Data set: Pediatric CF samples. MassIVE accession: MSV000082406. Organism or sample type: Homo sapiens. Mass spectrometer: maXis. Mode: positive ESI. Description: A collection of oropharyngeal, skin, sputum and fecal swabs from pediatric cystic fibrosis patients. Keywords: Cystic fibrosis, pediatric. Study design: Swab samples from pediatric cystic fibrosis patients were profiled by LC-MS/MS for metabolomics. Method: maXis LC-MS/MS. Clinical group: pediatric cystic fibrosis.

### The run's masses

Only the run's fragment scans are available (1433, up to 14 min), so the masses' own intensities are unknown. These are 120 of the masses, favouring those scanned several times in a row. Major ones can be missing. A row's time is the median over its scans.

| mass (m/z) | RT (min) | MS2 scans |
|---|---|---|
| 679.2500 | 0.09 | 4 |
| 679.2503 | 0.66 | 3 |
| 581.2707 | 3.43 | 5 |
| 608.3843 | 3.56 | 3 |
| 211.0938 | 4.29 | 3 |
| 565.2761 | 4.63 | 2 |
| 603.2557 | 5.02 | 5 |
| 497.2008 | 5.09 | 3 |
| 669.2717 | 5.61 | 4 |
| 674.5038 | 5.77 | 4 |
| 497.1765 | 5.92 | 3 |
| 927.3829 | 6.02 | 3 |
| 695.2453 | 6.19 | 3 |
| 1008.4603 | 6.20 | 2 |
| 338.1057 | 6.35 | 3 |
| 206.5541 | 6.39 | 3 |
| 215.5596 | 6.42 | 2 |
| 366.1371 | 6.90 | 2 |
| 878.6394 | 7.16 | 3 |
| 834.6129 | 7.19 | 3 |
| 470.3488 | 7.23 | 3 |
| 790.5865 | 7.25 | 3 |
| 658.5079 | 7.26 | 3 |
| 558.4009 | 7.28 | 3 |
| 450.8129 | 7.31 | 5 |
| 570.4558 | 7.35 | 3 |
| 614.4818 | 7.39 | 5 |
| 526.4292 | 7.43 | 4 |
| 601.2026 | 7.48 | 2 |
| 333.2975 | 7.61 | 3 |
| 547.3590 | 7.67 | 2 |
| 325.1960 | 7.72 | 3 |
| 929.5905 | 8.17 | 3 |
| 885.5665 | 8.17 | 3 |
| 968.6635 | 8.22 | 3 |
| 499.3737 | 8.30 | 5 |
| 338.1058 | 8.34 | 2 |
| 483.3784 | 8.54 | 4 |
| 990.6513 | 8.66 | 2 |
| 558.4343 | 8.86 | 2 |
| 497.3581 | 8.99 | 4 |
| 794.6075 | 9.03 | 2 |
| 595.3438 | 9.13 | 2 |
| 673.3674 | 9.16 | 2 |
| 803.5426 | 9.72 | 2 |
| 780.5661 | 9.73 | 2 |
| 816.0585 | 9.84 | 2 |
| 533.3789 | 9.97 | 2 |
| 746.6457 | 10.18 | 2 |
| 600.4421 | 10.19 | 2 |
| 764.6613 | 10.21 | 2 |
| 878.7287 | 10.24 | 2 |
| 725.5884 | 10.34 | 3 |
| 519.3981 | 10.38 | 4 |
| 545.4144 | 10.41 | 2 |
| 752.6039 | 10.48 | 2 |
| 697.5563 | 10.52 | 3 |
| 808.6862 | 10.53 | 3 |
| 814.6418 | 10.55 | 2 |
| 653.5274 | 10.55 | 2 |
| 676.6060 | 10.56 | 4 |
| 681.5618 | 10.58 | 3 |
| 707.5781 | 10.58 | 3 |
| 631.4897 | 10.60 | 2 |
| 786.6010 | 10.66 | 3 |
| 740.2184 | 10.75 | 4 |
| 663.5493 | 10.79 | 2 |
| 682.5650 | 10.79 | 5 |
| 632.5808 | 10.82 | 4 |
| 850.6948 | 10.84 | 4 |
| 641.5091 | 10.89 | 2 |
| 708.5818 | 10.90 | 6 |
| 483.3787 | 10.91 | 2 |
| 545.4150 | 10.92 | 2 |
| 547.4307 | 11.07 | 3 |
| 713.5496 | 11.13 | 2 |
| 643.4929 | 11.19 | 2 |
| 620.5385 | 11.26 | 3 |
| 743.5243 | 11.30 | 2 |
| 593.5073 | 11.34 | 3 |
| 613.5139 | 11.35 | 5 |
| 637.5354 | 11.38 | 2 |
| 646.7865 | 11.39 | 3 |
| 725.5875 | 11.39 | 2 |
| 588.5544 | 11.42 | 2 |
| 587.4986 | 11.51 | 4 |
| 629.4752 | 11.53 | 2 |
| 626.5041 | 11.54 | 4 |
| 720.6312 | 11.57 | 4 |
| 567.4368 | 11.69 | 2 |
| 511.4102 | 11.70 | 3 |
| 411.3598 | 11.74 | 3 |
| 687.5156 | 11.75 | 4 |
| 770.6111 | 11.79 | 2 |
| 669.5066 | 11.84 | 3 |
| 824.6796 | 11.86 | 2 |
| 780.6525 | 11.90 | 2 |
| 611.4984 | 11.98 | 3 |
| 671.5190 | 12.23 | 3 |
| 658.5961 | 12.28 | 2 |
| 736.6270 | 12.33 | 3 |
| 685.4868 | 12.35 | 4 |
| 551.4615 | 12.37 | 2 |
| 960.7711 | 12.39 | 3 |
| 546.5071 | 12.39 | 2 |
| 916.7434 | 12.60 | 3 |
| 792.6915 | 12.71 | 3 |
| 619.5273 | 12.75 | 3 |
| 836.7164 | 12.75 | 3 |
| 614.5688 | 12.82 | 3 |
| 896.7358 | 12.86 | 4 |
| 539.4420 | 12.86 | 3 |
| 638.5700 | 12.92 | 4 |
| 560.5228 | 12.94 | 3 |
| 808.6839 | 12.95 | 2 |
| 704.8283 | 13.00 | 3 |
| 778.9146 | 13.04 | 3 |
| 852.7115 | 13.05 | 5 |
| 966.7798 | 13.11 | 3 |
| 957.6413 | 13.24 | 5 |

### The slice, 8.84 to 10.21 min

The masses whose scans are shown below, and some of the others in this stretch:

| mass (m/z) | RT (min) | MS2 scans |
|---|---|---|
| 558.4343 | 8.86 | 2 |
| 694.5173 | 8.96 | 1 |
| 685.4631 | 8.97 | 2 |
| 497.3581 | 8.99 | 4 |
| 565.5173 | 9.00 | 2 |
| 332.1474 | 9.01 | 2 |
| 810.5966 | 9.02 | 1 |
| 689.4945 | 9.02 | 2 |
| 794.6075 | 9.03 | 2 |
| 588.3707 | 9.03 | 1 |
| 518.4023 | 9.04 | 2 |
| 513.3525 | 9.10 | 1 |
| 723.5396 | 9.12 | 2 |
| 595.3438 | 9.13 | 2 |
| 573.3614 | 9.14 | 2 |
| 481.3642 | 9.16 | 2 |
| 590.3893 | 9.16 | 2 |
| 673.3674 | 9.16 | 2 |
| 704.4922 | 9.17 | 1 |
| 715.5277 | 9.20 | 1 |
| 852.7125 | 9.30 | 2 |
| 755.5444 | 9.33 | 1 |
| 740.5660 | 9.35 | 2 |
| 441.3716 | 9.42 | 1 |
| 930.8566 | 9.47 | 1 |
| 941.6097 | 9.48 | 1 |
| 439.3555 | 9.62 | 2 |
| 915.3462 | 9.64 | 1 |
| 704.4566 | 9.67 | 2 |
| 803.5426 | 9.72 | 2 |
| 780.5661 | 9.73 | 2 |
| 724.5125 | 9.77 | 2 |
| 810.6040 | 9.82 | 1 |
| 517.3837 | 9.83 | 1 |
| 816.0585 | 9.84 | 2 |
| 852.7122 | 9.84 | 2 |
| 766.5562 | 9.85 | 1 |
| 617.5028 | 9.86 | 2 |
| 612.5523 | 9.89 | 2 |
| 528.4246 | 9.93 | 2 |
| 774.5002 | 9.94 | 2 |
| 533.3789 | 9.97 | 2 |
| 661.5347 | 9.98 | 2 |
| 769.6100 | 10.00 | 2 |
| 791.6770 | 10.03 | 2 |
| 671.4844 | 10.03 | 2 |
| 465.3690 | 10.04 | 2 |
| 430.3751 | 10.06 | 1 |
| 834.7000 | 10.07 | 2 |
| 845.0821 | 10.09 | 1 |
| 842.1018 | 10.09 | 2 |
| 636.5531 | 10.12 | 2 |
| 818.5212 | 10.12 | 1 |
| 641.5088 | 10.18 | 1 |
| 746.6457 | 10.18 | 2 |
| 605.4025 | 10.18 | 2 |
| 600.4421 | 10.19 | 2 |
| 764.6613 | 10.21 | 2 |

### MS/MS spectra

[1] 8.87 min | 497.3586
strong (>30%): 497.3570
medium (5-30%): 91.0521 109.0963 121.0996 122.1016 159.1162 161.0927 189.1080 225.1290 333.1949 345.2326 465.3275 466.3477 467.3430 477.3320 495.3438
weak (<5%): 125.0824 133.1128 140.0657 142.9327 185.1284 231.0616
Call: Best ion formula, uncertain: C30H50NaO4+.

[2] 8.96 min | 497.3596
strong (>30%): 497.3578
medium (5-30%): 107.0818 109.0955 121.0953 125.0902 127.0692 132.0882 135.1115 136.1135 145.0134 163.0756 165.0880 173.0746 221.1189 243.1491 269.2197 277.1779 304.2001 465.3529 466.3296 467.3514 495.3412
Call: Best ion formula, uncertain: C30H50NaO4+. A better scan would help confirm this.

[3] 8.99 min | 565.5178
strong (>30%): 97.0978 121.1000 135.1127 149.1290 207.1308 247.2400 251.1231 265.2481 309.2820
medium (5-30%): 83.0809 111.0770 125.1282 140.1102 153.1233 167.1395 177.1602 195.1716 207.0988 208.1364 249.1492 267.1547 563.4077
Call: Best ion formula, uncertain: C36H69O4+. A better scan would help confirm this. Much of the strong signal is not assigned to this ion.

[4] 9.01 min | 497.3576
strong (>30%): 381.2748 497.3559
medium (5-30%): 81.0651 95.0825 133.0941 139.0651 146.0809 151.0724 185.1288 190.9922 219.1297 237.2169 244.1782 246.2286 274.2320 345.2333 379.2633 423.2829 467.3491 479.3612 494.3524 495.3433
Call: Best ion formula, uncertain: C30H50NaO4+. A better scan would help confirm this.
Fragment ions:
497.3559: C30H50NaO4+ precursor
467.3491: C29H48NaO3+
381.2748: C24H38NaO2+
237.2169: C14H30NaO+
151.0724: C7H12NaO2+

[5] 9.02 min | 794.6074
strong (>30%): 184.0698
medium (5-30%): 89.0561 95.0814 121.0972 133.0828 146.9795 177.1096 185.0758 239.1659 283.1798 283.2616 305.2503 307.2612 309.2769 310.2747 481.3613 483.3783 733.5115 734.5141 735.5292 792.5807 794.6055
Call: Best ion formula, uncertain: C46H85NO7P+. A better scan would help confirm this.

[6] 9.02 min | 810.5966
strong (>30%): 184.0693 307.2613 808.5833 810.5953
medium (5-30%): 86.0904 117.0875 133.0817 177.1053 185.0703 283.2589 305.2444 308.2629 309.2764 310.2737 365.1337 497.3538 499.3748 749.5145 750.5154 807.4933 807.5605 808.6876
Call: Ion formula C46H85NO8P+; adduct and structure open.

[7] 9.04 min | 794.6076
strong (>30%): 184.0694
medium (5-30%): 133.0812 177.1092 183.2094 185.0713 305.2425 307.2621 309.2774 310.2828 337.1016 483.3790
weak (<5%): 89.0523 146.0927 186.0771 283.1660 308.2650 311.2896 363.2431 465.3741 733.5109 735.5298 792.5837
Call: Best ion formula, uncertain: C46H85NO7P+. A better scan would help confirm this.

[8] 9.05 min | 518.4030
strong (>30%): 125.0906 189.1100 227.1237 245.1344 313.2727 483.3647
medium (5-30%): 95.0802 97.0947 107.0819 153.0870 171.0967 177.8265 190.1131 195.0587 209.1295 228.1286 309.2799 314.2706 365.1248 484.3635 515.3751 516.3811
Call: Best ion formula, uncertain: C28H56NO7+. A better scan would help confirm this. Much of the strong signal is not assigned to this ion.

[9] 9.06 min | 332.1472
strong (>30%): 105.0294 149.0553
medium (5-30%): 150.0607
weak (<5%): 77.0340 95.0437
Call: Best ion formula, uncertain: C18H22NO5+. A better scan would help confirm this. Much of the strong signal is not assigned to this ion.

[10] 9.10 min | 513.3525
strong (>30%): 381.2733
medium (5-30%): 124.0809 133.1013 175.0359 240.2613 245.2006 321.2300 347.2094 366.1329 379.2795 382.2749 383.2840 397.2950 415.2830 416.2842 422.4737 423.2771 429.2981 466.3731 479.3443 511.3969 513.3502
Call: Small ions: 133.1013 C10H13+. Candidate ion formulas, none certain: C27H49N2O7+, score 0.12.

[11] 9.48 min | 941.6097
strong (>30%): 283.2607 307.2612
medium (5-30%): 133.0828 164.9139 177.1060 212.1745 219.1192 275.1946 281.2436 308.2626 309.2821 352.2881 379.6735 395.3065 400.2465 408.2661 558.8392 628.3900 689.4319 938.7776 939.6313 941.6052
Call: Best ion formula, uncertain: C58H85O10+. This ion alone may not settle the call.

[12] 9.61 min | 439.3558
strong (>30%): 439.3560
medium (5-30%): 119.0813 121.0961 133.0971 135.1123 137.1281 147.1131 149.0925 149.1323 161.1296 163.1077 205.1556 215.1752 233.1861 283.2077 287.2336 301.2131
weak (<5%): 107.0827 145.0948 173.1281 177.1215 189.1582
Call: Ion formula C30H47O2+; adduct and structure open.

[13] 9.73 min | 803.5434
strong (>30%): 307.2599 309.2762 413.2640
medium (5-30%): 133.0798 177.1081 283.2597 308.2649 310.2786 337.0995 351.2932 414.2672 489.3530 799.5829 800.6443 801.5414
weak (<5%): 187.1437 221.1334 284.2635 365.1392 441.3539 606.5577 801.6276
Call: Best ion formula, uncertain: C48H76NaO8+.
Fragment ions:
489.3530: C28H50NaO5+
413.2640: C24H38NaO4+
309.2762: C18H38NaO2+
307.2599: C18H36NaO2+

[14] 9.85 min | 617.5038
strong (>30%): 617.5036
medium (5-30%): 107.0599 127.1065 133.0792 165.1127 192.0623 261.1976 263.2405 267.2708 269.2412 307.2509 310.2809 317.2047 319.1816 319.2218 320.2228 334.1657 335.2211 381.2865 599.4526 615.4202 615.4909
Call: Small ions: 107.0599 C6H7N2+.

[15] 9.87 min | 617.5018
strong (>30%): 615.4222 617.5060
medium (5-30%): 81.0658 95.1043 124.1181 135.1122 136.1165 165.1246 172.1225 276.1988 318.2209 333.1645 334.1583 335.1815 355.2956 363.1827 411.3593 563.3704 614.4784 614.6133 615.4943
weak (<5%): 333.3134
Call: Small ions: 135.1122 C5H15N2O2+.

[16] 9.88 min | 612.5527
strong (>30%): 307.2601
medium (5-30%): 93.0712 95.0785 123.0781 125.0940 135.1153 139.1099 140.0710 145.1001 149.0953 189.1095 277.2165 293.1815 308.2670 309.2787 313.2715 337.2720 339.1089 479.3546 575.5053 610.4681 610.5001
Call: Best ion formula, uncertain: C37H74NO5+. Much of the strong signal is not assigned to this ion.

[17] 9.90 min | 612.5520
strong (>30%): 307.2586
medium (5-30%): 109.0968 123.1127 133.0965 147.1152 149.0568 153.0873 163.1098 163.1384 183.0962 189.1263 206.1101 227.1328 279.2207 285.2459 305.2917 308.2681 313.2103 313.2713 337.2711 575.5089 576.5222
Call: Best ion formula, uncertain: C37H74NO5+. A better scan would help confirm this. Much of the strong signal is not assigned to this ion.

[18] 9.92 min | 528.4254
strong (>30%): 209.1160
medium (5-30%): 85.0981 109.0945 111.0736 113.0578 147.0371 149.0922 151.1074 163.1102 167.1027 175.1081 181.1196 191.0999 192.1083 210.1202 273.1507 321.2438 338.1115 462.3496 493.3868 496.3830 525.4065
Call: Best ion formula, uncertain: C30H58NO6+. A better scan would help confirm this. Much of the strong signal is not assigned to this ion.

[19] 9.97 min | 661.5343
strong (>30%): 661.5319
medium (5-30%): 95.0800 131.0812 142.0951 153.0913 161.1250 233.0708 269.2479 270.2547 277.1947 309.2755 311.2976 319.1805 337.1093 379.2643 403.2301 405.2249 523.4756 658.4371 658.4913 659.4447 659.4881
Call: Small ions: 153.0913 C9H13O2+, 131.0812 C5H11N2O2+.

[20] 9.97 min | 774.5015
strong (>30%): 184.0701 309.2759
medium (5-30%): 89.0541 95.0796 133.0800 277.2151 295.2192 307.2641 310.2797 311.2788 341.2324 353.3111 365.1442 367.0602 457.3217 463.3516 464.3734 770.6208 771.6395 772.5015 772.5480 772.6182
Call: Best ion formula, uncertain: C44H73NO8P+. A better scan would help confirm this.

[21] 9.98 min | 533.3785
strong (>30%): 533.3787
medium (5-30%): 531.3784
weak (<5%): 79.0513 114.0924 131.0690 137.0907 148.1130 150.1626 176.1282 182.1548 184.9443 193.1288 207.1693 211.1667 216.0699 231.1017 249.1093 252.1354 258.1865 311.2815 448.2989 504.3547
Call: Best ion formula, uncertain: C30H54NaO6+. This ion alone may not settle the call.

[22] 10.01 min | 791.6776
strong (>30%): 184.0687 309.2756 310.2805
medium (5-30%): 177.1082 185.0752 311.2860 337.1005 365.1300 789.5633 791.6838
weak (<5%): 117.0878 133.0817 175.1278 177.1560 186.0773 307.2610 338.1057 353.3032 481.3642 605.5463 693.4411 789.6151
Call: Best ion formula, uncertain: C45H92NO9+. The selected precursor is its M+1 isotope peak.

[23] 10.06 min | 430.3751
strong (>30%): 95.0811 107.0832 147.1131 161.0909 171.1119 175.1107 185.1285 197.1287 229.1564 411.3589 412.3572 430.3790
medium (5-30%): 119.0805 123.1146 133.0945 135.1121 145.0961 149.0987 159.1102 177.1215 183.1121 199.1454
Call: Best ion formula, uncertain: C29H49O2+. The selected precursor is its M+1 isotope peak.

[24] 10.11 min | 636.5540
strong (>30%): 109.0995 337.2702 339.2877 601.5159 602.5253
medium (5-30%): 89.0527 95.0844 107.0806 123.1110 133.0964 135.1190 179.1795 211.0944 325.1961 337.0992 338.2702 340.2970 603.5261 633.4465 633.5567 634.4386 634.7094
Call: DG 18:1_18:2, C39H70O5, [M+NH4]+; diacylglycerol by its class-specific fragments. Chain lengths come from the fragments; sn-positions and double-bond positions are open.
Fragment ions:
602.5253: C39H70O4+•
601.5159: C39H69O4+
339.2877: C21H39O3+
179.1795: C13H23+
95.0844: C7H11+

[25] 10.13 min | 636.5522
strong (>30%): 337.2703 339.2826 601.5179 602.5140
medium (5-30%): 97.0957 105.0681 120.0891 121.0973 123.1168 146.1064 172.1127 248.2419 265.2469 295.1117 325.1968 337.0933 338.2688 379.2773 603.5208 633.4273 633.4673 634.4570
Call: Ion formula C39H74NO5+; adduct and structure open.

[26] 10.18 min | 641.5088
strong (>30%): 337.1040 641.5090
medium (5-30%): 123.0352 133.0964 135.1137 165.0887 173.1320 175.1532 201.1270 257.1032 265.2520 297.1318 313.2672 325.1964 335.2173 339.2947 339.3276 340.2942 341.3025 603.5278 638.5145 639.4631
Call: Elutes with scan 24, and together they fit one molecule, C39H70O5, as [M+NH4]+ there and [M+Na]+ here. So this ion is probably C39H70NaO5+.

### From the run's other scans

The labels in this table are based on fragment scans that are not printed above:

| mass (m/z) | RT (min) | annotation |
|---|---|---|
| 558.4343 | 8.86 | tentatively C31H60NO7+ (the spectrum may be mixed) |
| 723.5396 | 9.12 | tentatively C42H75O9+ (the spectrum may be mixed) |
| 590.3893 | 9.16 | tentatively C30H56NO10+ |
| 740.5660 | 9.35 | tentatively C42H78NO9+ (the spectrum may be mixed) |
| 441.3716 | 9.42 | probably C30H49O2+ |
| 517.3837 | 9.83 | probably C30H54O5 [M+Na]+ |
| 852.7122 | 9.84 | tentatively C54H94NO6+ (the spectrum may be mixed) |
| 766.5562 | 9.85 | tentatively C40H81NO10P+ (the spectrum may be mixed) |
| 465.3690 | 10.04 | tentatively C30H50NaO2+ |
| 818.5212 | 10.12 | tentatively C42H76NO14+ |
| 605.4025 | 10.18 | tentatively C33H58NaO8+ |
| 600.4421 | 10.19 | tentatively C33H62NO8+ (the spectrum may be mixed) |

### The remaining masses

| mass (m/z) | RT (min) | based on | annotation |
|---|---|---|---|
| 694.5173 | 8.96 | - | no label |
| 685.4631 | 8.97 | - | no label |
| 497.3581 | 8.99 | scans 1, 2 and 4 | tentatively C30H50NaO4+ |
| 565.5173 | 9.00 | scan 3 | tentatively C36H69O4+ (the spectrum may be mixed) |
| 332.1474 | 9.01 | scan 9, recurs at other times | tentatively C18H22NO5+ (the spectrum may be mixed) (perhaps background, or a peak's tail) |
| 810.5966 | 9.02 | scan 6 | probably C46H85NO8P+ |
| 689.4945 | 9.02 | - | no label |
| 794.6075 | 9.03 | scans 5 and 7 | tentatively C46H85NO7P+ |
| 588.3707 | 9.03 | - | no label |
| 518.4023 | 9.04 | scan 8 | tentatively C28H56NO7+ (the spectrum may be mixed) |
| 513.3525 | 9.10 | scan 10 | no label |
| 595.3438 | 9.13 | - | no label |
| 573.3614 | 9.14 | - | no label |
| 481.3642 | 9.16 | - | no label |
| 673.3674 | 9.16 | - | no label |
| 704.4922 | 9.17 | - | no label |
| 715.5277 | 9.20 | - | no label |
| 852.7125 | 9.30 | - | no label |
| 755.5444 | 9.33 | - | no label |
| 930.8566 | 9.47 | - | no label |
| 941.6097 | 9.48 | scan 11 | tentatively C58H85O10+ |
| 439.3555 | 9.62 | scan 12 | probably C30H47O2+ |
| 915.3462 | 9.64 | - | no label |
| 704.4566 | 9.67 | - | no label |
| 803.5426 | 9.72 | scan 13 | tentatively C48H76NaO8+ |
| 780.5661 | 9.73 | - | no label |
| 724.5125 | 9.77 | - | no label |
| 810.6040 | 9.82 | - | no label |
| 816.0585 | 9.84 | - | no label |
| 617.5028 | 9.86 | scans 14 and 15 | no label |
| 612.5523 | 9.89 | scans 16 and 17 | tentatively C37H74NO5+ (the spectrum may be mixed) |
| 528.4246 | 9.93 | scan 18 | tentatively C30H58NO6+ (the spectrum may be mixed) |
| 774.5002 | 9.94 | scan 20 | tentatively C44H73NO8P+ |
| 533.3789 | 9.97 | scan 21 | tentatively C30H54NaO6+ |
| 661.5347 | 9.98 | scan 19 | no label |
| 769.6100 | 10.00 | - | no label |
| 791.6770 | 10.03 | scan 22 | perhaps an isotope peak of C45H92NO9+ |
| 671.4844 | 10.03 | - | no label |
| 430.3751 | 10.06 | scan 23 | perhaps an isotope peak of C29H49O2+ |
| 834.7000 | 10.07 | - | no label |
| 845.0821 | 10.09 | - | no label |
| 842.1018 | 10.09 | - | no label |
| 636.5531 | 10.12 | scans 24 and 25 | DG 18:1_18:2, C39H70O5 [M+NH4]+ |
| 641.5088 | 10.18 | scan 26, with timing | probably [M+Na]+ of the molecule that gives 636.5531 (DG 18:1_18:2) |
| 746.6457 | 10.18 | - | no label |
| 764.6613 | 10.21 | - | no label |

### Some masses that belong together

- At 10.12 min, 2 masses probably come from one molecule, DG 18:1_18:2 (C39H70O5): 636.5531 [M+NH4]+ and 641.5088 [M+Na]+.